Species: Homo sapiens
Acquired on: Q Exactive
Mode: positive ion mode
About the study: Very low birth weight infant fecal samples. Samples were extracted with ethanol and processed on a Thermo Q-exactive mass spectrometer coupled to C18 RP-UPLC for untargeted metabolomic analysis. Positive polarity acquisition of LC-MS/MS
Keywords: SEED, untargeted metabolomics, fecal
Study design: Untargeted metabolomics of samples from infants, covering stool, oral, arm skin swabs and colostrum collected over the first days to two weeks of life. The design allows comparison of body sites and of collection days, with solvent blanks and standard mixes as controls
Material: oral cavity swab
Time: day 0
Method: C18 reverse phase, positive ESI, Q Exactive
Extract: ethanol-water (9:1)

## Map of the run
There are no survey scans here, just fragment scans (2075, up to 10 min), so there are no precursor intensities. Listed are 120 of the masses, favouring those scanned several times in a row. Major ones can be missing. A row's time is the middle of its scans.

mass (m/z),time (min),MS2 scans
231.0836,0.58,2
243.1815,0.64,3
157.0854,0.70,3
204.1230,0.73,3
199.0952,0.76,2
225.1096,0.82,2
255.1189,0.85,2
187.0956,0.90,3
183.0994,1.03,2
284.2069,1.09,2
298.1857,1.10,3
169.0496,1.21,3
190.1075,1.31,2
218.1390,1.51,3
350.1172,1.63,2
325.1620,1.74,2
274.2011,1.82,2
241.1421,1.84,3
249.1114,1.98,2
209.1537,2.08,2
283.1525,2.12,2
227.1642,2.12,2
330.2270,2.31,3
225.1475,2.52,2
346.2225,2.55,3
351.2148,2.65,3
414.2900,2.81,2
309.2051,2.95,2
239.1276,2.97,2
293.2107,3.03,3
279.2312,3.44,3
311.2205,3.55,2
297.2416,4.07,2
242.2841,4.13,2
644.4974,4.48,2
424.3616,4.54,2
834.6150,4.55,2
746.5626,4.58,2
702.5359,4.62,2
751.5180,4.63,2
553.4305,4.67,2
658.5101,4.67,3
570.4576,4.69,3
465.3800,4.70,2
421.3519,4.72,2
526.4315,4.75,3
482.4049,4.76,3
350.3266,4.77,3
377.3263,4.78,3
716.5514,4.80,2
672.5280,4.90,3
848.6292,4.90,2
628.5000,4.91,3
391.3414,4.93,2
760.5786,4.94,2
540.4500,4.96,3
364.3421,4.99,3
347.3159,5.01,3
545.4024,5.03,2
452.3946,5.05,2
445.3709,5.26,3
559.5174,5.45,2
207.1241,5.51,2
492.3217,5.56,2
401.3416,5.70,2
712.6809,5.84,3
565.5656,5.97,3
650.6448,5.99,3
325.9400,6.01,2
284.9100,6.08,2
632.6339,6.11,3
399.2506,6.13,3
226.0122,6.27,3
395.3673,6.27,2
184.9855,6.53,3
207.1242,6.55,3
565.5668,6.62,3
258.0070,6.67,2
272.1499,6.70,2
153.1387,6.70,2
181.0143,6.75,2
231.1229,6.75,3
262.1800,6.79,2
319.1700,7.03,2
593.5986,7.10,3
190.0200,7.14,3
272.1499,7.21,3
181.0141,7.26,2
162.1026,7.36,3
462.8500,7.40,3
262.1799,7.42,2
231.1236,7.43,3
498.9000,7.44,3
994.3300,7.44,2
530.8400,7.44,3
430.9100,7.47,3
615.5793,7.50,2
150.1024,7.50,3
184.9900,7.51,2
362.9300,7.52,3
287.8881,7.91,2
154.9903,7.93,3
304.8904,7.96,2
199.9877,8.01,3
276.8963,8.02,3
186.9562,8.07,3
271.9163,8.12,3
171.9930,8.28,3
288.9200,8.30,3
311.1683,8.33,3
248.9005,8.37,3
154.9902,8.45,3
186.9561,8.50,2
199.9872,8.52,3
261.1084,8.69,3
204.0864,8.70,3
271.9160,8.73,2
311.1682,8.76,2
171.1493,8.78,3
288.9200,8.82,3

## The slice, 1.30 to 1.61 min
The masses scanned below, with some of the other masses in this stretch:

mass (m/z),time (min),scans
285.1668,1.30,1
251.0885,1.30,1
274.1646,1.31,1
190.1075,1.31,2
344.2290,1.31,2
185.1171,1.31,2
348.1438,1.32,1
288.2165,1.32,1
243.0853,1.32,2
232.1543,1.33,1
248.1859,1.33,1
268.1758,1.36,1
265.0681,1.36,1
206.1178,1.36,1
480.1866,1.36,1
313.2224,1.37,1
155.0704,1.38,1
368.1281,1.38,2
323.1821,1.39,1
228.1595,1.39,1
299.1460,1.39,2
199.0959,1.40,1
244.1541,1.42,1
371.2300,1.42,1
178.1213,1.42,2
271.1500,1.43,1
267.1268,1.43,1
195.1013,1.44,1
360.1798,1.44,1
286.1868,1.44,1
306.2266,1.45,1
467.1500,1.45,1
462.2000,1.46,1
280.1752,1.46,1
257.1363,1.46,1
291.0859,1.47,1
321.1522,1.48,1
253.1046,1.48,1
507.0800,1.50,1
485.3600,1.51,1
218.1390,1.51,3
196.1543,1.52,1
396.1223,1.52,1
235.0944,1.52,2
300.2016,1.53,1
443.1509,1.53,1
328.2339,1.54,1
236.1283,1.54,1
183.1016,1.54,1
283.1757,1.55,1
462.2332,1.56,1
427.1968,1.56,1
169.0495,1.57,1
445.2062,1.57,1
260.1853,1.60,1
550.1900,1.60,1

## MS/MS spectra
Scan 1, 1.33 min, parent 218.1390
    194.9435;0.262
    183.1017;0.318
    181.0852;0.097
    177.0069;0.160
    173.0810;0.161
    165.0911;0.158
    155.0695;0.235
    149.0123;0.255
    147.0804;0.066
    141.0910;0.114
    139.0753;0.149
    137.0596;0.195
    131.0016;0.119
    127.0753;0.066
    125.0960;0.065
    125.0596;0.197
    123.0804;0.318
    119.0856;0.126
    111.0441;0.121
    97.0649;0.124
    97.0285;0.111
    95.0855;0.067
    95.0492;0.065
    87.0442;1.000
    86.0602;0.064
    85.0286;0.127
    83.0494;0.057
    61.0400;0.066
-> Ion C10H20NO4+, likely [M+NH4]+ of C10H16O4; structure open.
Peak assignments:
183.1017 C10H15O3+
173.0810 C8H13O4+
165.0911 C10H13O2+
155.0695 C8H11O3+
147.0804 C10H11O+
141.0910 C8H13O2+
139.0753 C8H11O2+
137.0596 C8H9O2+
127.0753 C7H11O2+
125.0960 C8H13O+
125.0596 C7H9O2+
123.0804 C8H11O+
119.0856 C9H11+
111.0441 C6H7O2+
97.0649 C6H9O+
97.0285 C5H5O2+
95.0855 C7H11+
95.0492 C6H7O+
87.0442 C4H7O2+
85.0286 C4H5O2+
83.0494 C5H7O+

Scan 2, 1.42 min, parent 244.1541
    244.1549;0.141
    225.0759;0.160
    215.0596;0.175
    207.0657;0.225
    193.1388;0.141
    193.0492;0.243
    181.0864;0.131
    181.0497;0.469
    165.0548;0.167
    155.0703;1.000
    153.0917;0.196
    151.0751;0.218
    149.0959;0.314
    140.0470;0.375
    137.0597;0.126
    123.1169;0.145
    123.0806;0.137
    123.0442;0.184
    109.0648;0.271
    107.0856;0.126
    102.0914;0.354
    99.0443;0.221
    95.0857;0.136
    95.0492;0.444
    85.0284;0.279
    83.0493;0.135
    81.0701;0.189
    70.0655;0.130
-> Best ion formula, uncertain: C12H22NO4+.
Peak assignments:
244.1549 C12H22NO4+ (precursor)
181.0864 C10H13O3+
155.0703 C8H11O3+
153.0917 C9H13O2+
151.0751 C9H11O2+
149.0959 C10H13O+
140.0470 C7H8O3+•
123.1169 C9H15+
123.0806 C8H11O+
123.0442 C7H7O2+
109.0648 C7H9O+
107.0856 C8H11+
99.0443 C5H7O2+
95.0857 C7H11+
95.0492 C6H7O+
85.0284 C4H5O2+
83.0493 C5H7O+
81.0701 C6H9+

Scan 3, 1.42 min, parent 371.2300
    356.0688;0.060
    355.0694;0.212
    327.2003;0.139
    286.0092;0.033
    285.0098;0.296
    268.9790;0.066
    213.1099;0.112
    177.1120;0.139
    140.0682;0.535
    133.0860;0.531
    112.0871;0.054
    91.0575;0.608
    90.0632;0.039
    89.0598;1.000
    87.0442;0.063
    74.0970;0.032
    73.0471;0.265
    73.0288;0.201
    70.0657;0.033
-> Tentatively Octaethylene glycol, OCCOCCOCCOCCOCCOCCOCCOCCO (C16H34O9, [M+H]+).

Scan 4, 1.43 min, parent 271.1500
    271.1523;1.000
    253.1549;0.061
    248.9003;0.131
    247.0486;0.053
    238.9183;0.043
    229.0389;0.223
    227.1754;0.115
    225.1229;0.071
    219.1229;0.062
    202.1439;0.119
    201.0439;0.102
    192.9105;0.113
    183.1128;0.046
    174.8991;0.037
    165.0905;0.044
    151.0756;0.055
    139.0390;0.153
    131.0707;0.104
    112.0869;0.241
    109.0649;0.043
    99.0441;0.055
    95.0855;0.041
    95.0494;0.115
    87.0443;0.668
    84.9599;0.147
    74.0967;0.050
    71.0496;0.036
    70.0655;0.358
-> By mass alone: 112.0869 C5H10N3+, 95.0855 C7H11+, 87.0443 C4H7O2+, 74.0967 C4H12N+, 71.0496 C4H7O+, 70.0655 C4H8N+. Possible markers: 70.0655 (proline immonium).

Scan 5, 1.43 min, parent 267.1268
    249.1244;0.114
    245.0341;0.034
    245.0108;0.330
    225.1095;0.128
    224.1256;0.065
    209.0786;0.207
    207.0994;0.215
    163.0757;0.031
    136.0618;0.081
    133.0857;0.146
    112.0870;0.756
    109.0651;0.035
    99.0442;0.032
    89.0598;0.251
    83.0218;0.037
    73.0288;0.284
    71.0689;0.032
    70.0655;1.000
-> By mass alone: 89.0598 C4H9O2+, 73.0288 C3H5O2+, 70.0655 C4H8N+. Possible markers: 89.0598 (polyethylene glycol unit), 70.0655 (proline immonium).

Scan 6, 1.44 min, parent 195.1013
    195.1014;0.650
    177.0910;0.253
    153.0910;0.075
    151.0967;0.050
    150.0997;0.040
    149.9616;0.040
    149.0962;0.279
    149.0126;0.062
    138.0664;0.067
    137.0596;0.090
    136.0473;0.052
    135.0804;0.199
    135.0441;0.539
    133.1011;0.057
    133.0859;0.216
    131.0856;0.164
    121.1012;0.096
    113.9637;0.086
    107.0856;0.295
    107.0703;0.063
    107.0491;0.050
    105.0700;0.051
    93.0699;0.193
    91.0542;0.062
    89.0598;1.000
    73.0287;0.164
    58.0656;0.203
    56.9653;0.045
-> Ion formula C11H15O3+; adduct and structure open.
Peak assignments:
195.1014 C11H15O3+ (precursor)
177.0910 C11H13O2+
153.0910 C9H13O2+
149.0962 C10H13O+
137.0596 C8H9O2+
135.0804 C9H11O+
135.0441 C8H7O2+
133.1011 C10H13+
131.0856 C10H11+
121.1012 C9H13+
107.0856 C8H11+
107.0703 C4H11O3+
107.0491 C7H7O+
105.0700 C8H9+
93.0699 C7H9+
91.0542 C7H7+
73.0287 C3H5O2+

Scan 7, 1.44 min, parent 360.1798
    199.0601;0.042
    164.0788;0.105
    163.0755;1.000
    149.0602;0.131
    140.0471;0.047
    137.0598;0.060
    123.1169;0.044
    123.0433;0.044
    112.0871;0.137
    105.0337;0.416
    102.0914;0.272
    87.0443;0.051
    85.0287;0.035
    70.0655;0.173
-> Best ion formula, uncertain: C20H26NO5+.
Peak assignments:
199.0601 C9H11O5+
163.0755 C10H11O2+
149.0602 C9H9O2+
137.0598 C8H9O2+
123.1169 C9H15+
123.0433 C7H7O2+
105.0337 C7H5O+
87.0443 C4H7O2+

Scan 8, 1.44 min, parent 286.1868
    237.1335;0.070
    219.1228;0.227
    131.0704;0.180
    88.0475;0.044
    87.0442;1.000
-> Ion C11H28NO7+, likely [M+NH4]+ of C11H24O7; structure open.
Chance of each structure for C11H24O7 [M+NH4]+:
COC(O)COCCOCCOCCOCCO, p=0.15
none of these, p=0.85
Peak assignments:
237.1335 C10H21O6+
219.1228 C10H19O5+
131.0704 C6H11O3+
87.0442 C4H7O2+

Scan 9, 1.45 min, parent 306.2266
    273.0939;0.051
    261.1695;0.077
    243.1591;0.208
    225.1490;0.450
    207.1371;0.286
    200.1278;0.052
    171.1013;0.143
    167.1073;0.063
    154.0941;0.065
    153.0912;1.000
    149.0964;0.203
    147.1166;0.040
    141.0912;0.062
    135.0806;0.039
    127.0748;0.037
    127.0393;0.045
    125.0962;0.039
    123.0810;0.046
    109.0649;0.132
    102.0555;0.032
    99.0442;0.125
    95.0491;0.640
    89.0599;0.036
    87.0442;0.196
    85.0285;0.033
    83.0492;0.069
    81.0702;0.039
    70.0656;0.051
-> Best ion formula, uncertain: C15H32NO5+.
Peak assignments:
261.1695 C13H25O5+
243.1591 C13H23O4+
225.1490 C13H21O3+
207.1371 C13H19O2+
167.1073 C10H15O2+
153.0912 C9H13O2+
149.0964 C10H13O+
141.0912 C8H13O2+
127.0393 C6H7O3+
123.0810 C8H11O+
109.0649 C7H9O+
99.0442 C5H7O2+
95.0491 C6H7O+
87.0442 C4H7O2+
83.0492 C5H7O+

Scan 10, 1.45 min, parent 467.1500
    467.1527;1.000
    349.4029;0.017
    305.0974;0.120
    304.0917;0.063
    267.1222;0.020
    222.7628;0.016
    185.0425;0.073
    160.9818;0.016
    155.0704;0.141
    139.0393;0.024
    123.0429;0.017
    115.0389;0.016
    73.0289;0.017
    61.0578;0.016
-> Best ion formula, uncertain: C20H28NaO11+. This scan alone may not settle the call.
Chance of each structure for C20H28O11 [M+Na]+:
C=CC1C(OC2OC(CO)C(O)C(O)C2O)OC=C(C(=O)OC)C1C=CCC(=O)OC, p=0.10
none of these, p=0.90
Peak assignments:
467.1527 C20H28NaO11+ (precursor)
304.0917 C14H17NaO6+•
267.1222 C14H19O5+
185.0425 C6H10NaO5+
155.0704 C8H11O3+
139.0393 C7H7O3+
115.0389 C5H7O3+
73.0289 C3H5O2+

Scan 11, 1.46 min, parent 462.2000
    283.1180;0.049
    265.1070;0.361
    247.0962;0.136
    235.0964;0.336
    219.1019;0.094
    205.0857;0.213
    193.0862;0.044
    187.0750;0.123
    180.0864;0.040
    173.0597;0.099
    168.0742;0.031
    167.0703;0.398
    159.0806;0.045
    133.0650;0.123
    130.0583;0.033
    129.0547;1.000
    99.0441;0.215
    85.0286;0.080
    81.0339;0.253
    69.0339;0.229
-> Ion C20H32NO11+, likely [M+NH4]+ of C20H28O11; structure open.
Peak assignments:
283.1180 C14H19O6+
265.1070 C14H17O5+
247.0962 C14H15O4+
235.0964 C13H15O4+
219.1019 C13H15O3+
205.0857 C12H13O3+
193.0862 C11H13O3+
187.0750 C12H11O2+
173.0597 C11H9O2+
167.0703 C9H11O3+
159.0806 C11H11O+
133.0650 C9H9O+
129.0547 C6H9O3+
99.0441 C5H7O2+
85.0286 C4H5O2+
81.0339 C5H5O+
69.0339 C4H5O+

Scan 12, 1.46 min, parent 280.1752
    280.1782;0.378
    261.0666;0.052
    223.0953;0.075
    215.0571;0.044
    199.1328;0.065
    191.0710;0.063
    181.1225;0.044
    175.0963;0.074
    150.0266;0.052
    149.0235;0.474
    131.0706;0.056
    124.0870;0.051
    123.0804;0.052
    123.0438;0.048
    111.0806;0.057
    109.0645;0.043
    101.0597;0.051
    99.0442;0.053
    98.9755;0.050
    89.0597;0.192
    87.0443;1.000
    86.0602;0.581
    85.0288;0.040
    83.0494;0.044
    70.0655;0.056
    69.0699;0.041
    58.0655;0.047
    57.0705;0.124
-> Best ion formula, uncertain: C12H26NO6+. Another ion of the same compound would help confirm this.
Peak assignments:
280.1782 C12H26NO6+ (precursor)
199.1328 C11H19O3+
181.1225 C11H17O2+
175.0963 C8H15O4+
131.0706 C6H11O3+
123.0804 C8H11O+
123.0438 C7H7O2+
111.0806 C7H11O+
109.0645 C7H9O+
101.0597 C5H9O2+
99.0442 C5H7O2+
89.0597 C4H9O2+
87.0443 C4H7O2+
86.0602 C4H8NO+
85.0288 C4H5O2+
83.0494 C5H7O+
70.0655 C4H8N+
69.0699 C5H9+
58.0655 C3H8N+
57.0705 C4H9+

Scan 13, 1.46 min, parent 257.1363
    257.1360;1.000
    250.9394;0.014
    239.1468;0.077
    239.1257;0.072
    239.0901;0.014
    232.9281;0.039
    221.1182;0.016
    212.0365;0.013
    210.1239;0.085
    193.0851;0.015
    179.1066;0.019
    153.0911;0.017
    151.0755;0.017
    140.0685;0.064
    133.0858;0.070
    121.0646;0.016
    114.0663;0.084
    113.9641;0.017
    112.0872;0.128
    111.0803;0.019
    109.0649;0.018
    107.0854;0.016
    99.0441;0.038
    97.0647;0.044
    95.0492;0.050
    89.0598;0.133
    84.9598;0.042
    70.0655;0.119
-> Neutral losses: H2O to 239.1257. By mass alone: 107.0854 C8H11+, 89.0598 C4H9O2+, 70.0655 C4H8N+. Possible markers: 89.0598 (polyethylene glycol unit), 70.0655 (proline immonium).

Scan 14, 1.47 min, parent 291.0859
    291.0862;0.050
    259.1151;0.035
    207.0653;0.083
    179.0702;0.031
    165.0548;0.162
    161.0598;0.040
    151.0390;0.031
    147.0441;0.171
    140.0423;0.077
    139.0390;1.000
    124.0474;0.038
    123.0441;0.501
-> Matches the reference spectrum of epicatechin. Formula C15H14O6, ion [M+H]+, structure Oc1cc(O)c2c(c1)OC(c1ccc(O)c(O)c1)C(O)C2. Ambiguous: 3`,4,4`,5,7-Pentahydroxyflavan (Oc1cc(O)c2c(c1)OC(c1ccc(O)c(O)c1)CC2O) fits too. Compound class: Phenylpropanoids and polyketides > Flavonoids.
Peak assignments:
291.0862 C15H15O6+ (precursor)
207.0653 C11H11O4+
179.0702 C10H11O3+
165.0548 C9H9O3+
161.0598 C10H9O2+
151.0390 C8H7O3+
147.0441 C9H7O2+
139.0390 C7H7O3+
123.0441 C7H7O2+

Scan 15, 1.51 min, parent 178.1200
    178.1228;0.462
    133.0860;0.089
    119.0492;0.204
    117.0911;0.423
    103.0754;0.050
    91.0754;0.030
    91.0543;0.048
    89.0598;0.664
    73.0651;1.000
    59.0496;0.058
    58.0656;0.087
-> Ion formula C11H16NO+; adduct and structure open.
Peak assignments:
178.1228 C11H16NO+ (precursor)
119.0492 C8H7O+
91.0543 C7H7+
73.0651 C4H9O+
59.0496 C3H7O+
58.0656 C3H8N+

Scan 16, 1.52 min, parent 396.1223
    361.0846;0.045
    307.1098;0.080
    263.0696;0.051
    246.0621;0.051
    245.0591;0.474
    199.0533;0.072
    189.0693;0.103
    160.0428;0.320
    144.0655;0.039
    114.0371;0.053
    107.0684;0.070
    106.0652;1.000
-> Ion C17H22N3O6S+, likely [M+H]+ of C17H21N3O6S; structure open. Class: Carboxylic acids and derivatives.
Chance of each structure for C17H21N3O6S [M+H]+:
CC1(C)SC(C(NC(=O)C(N)c2ccccc2)C(=O)O)N(C=O)C1C(=O)O, p=0.30
CC1(C)SC(C(NC(=O)C(NC=O)c2ccccc2)C(=O)O)NC1C(=O)O (in silico), p=0.06
none of these, p=0.64
Peak assignments:
361.0846 C17H17N2O5S+
307.1098 C15H19N2O3S+
263.0696 C9H15N2O5S+
245.0591 C9H13N2O4S+
160.0428 C6H10NO2S+
114.0371 C5H8NS+
106.0652 C7H8N+

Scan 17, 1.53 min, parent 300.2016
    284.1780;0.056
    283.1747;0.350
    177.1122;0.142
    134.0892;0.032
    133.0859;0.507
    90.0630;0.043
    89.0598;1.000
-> Best structure, with high confidence: Hexaethylene glycol, OCCOCCOCCOCCOCCOCCO (C12H26O7, [M+NH4]+). Class: Organooxygen compounds.
Chance of each structure for C12H26O7 [M+NH4]+:
Hexaethylene glycol, OCCOCCOCCOCCOCCOCCO, p=0.94
none of these, p=0.06
Peak assignments:
283.1747 C12H27O7+
133.0859 C6H13O3+ (piece *CCOCCOCCO)
89.0598 C4H9O2+ (piece *CCOCCO)

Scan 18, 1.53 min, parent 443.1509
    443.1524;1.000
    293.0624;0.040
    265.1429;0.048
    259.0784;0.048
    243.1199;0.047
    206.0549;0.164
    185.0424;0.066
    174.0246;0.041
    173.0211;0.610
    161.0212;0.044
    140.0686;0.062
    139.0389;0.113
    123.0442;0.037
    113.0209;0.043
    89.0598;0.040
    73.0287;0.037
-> Ion C18H28NaO11+, likely [M+Na]+ of C18H28O11; structure open.
Peak assignments:
443.1524 C18H28NaO11+ (precursor)
293.0624 C12H14NaO7+
265.1429 C15H21O4+
259.0784 C9H16NaO7+
243.1199 C10H20NaO5+
206.0549 C9H11NaO4+•
185.0424 C6H10NaO5+
173.0211 C8H6NaO3+
161.0212 C7H6NaO3+
139.0389 C7H7O3+
123.0442 C7H7O2+
113.0209 C3H6NaO3+
89.0598 C4H9O2+
73.0287 C3H5O2+

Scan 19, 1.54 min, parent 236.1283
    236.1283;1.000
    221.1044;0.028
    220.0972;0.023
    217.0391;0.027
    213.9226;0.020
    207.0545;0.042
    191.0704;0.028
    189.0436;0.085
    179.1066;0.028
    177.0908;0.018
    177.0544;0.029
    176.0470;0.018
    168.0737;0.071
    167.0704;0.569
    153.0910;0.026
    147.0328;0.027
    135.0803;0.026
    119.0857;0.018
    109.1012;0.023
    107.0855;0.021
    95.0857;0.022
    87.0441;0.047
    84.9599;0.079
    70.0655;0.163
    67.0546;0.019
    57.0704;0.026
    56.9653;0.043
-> Ion formula C13H18NO3+; adduct and structure open.
Peak assignments:
236.1283 C13H18NO3+ (precursor)
220.0972 C12H14NO3+
191.0704 C11H11O3+
179.1066 C11H15O2+
177.0544 C10H9O3+
167.0704 C9H11O3+
153.0910 C9H13O2+
135.0803 C9H11O+
109.1012 C8H13+
87.0441 C4H7O2+
70.0655 C4H8N+
57.0704 C4H9+

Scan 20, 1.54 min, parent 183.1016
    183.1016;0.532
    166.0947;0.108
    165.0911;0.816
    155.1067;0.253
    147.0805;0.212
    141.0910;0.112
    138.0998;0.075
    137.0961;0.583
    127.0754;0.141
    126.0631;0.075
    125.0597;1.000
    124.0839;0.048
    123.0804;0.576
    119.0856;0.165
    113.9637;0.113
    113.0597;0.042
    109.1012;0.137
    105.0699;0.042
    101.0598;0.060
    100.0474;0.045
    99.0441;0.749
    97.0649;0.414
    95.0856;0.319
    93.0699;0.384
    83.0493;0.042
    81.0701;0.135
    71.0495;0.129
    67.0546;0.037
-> This mass peaks at the same time as that of scan 1, and the two masses fit one molecule, C10H16O4, as [M+NH4]+ there and [M+H-H2O]+ here. So this ion is probably C10H15O3+.
Peak assignments:
183.1016 C10H15O3+ (precursor)
165.0911 C10H13O2+
155.1067 C9H15O2+
147.0805 C10H11O+
141.0910 C8H13O2+
137.0961 C9H13O+
127.0754 C7H11O2+
125.0597 C7H9O2+
123.0804 C8H11O+
119.0856 C9H11+
113.0597 C6H9O2+
109.1012 C8H13+
105.0699 C8H9+
101.0598 C5H9O2+
99.0441 C5H7O2+
97.0649 C6H9O+
95.0856 C7H11+
93.0699 C7H9+
83.0493 C5H7O+
81.0701 C6H9+
71.0495 C4H7O+

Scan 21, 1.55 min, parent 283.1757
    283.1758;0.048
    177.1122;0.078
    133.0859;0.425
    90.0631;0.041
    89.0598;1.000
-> [M+H]+, C12H26O7, C(COCCOCCOCCO)OCCOCCO, Hexaethylene glycol [level 2].
Peak assignments:
283.1758 C12H27O7+ (precursor)
177.1122 C8H17O4+ (piece *CCOCCOCCOCCO)
133.0859 C6H13O3+ (piece *CCOCCOCCO)
89.0598 C4H9O2+ (piece *CCOCCO)

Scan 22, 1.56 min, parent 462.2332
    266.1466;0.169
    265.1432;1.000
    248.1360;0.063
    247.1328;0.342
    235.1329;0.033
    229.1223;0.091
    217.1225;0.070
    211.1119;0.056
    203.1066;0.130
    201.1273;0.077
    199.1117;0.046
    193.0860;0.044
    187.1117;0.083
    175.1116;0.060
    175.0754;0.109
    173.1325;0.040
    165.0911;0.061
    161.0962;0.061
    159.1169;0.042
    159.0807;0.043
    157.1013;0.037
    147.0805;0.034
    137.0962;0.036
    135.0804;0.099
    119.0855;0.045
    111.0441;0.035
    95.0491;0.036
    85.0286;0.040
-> Ion C21H36NO10+, likely [M+NH4]+ of C21H32O10; structure open. Class: Prenol lipids.
Chance of each structure for C21H32O10 [M+NH4]+:
dihydrophaseic acid 4-O-glucoside, CC(C=CC1(O)C2(C)COC1(C)CC(OC1OC(CO)C(O)C(O)C1O)C2)=CC(=O)O, p=0.28
CC1C2(OC3OC(CO)C(O)C(O)C3O)CC34CC(=O)OC3(CC(O)C4C)C1(C)CO2, p=0.05
none of these, p=0.67
Peak assignments:
265.1432 C15H21O4+
247.1328 C15H19O3+
229.1223 C15H17O2+
217.1225 C14H17O2+
211.1119 C15H15O+
203.1066 C13H15O2+
201.1273 C14H17O+
199.1117 C14H15O+
193.0860 C11H13O3+
187.1117 C13H15O+
175.1116 C12H15O+
175.0754 C11H11O2+
173.1325 C13H17+
165.0911 C10H13O2+
161.0962 C11H13O+
159.1169 C12H15+
159.0807 C11H11O+
135.0804 C9H11O+
119.0855 C9H11+
85.0286 C4H5O2+

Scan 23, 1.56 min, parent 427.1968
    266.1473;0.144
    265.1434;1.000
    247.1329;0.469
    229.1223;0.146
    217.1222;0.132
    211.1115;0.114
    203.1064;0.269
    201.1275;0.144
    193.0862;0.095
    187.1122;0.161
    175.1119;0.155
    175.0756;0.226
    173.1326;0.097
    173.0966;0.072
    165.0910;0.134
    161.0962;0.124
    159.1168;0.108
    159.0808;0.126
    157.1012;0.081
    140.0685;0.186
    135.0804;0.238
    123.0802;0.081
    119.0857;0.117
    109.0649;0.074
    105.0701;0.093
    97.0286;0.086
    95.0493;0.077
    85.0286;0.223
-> Elutes with scan 22, and together they fit one molecule, C21H32O10, as [M+NH4]+ there and [M+H-H2O]+ here. So this ion is probably C21H31O9+.
Peak assignments:
265.1434 C15H21O4+
247.1329 C15H19O3+
229.1223 C15H17O2+
217.1222 C14H17O2+
211.1115 C15H15O+
201.1275 C14H17O+
193.0862 C11H13O3+
187.1122 C13H15O+
175.0756 C11H11O2+
173.1326 C13H17+
173.0966 C12H13O+
161.0962 C11H13O+
159.1168 C12H15+
159.0808 C11H11O+
157.1012 C12H13+
135.0804 C9H11O+
123.0802 C8H11O+
119.0857 C9H11+
109.0649 C7H9O+
105.0701 C8H9+
95.0493 C6H7O+
85.0286 C4H5O2+

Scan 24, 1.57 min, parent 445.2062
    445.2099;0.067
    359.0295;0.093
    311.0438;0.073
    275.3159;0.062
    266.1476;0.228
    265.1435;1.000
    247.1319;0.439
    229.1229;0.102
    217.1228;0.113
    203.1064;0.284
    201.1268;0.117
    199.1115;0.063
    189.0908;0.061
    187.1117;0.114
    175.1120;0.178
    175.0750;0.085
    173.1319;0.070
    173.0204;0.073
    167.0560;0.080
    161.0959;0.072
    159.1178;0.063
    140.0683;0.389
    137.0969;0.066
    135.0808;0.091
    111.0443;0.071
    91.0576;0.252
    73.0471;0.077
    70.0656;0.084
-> Appears at about the same time as scan 22, and together they fit one molecule, C21H32O10, as [M+NH4]+ there and [M+H]+ here. [M+H]+ of C21H32O10; probably dihydrophaseic acid 4-O-glucoside, CC(C=CC1(O)C2(C)COC1(C)CC(OC1OC(CO)C(O)C(O)C1O)C2)=CC(=O)O or a near isomer. Class: Prenol lipids.
Peak assignments:
445.2099 C21H33O10+ (precursor)
265.1435 C15H21O4+
247.1319 C15H19O3+
229.1229 C15H17O2+
217.1228 C14H17O2+
203.1064 C13H15O2+
201.1268 C14H17O+
199.1115 C14H15O+
189.0908 C12H13O2+
187.1117 C13H15O+
175.1120 C12H15O+
175.0750 C11H11O2+
173.1319 C13H17+
167.0560 C5H11O6+
161.0959 C11H13O+
159.1178 C12H15+
137.0969 C9H13O+
135.0808 C9H11O+
111.0443 C6H7O2+

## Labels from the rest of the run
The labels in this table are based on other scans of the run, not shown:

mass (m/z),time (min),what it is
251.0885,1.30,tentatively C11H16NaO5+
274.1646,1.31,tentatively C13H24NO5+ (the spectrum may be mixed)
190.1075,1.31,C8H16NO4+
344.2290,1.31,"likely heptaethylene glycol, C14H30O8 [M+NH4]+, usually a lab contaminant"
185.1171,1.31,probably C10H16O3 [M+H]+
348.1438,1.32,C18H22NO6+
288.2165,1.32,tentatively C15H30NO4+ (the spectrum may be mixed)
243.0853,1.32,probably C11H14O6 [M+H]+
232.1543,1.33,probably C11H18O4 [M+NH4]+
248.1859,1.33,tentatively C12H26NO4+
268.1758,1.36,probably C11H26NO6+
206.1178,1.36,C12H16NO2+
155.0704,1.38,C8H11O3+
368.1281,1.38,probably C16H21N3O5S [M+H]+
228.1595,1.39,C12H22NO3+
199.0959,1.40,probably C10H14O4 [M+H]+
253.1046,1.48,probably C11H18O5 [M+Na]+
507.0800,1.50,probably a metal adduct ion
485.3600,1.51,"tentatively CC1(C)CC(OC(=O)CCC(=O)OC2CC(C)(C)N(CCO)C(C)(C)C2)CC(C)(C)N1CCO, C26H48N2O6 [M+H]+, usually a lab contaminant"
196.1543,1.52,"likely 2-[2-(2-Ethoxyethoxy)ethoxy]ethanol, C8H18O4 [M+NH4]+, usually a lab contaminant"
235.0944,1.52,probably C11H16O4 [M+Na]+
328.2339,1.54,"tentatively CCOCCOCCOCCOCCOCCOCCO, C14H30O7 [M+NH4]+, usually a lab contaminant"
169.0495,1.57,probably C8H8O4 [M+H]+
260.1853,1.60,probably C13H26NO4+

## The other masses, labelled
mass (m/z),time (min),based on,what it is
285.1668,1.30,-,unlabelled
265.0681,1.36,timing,probably [M+Na]+ of the molecule that gives 243.0853 (C11H14O6)
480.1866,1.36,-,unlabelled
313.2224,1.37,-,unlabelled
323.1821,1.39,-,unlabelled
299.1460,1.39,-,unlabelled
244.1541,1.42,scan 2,tentatively C12H22NO4+
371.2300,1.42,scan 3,"tentatively Octaethylene glycol, C16H34O9 [M+H]+, usually a lab contaminant"
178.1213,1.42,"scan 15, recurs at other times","C11H16NO+ (perhaps background, or a peak's tail)"
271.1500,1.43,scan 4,unlabelled
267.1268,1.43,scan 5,unlabelled
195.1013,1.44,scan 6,C11H15O3+
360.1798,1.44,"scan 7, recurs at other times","tentatively C20H26NO5+ (perhaps background, or a peak's tail)"
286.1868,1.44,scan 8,probably C11H24O7 [M+NH4]+
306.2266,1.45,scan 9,tentatively C15H32NO5+
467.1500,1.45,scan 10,tentatively C20H28NaO11+
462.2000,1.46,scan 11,probably C20H28O11 [M+NH4]+
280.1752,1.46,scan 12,tentatively C12H26NO6+
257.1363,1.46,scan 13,unlabelled
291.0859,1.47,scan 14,"putatively epicatechin or an isomer, C15H14O6 [M+H]+"
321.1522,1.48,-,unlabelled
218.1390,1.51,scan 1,probably C10H16O4 [M+NH4]+
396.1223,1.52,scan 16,probably C17H21N3O6S [M+H]+
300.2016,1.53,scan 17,"Hexaethylene glycol, C12H26O7 [M+NH4]+, usually a lab contaminant"
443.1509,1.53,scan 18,probably C18H28O11 [M+Na]+
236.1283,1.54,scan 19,C13H18NO3+
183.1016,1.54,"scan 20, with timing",probably [M+H-H2O]+ of the molecule that gives 218.1390 (C10H16O4)
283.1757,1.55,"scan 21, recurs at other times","putatively Hexaethylene glycol, C12H26O7 [M+H]+, usually a lab contaminant (perhaps background, or a peak's tail)"
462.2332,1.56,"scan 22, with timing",probably [M+NH4]+ of the molecule that gives 445.2062 (likely dihydrophaseic acid 4-O-glucoside or an isomer)
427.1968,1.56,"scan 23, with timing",probably [M+H-H2O]+ of the molecule that gives 445.2062 (likely dihydrophaseic acid 4-O-glucoside or an isomer)
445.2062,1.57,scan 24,"likely dihydrophaseic acid 4-O-glucoside or an isomer, C21H32O10 [M+H]+"
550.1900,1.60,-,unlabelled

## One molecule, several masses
- At 1.32 min, 2 masses probably come from one molecule, C11H14O6: 243.0853 [M+H]+ and 265.0681 [M+Na]+.
- At 1.51 min, 2 masses probably come from one molecule, C10H16O4: 218.1390 [M+NH4]+ and 183.1016 [M+H-H2O]+.
- At 1.57 min, 3 masses probably come from one molecule, likely dihydrophaseic acid 4-O-glucoside or an isomer (C21H32O10): 445.2062 [M+H]+, 462.2332 [M+NH4]+ and 427.1968 [M+H-H2O]+.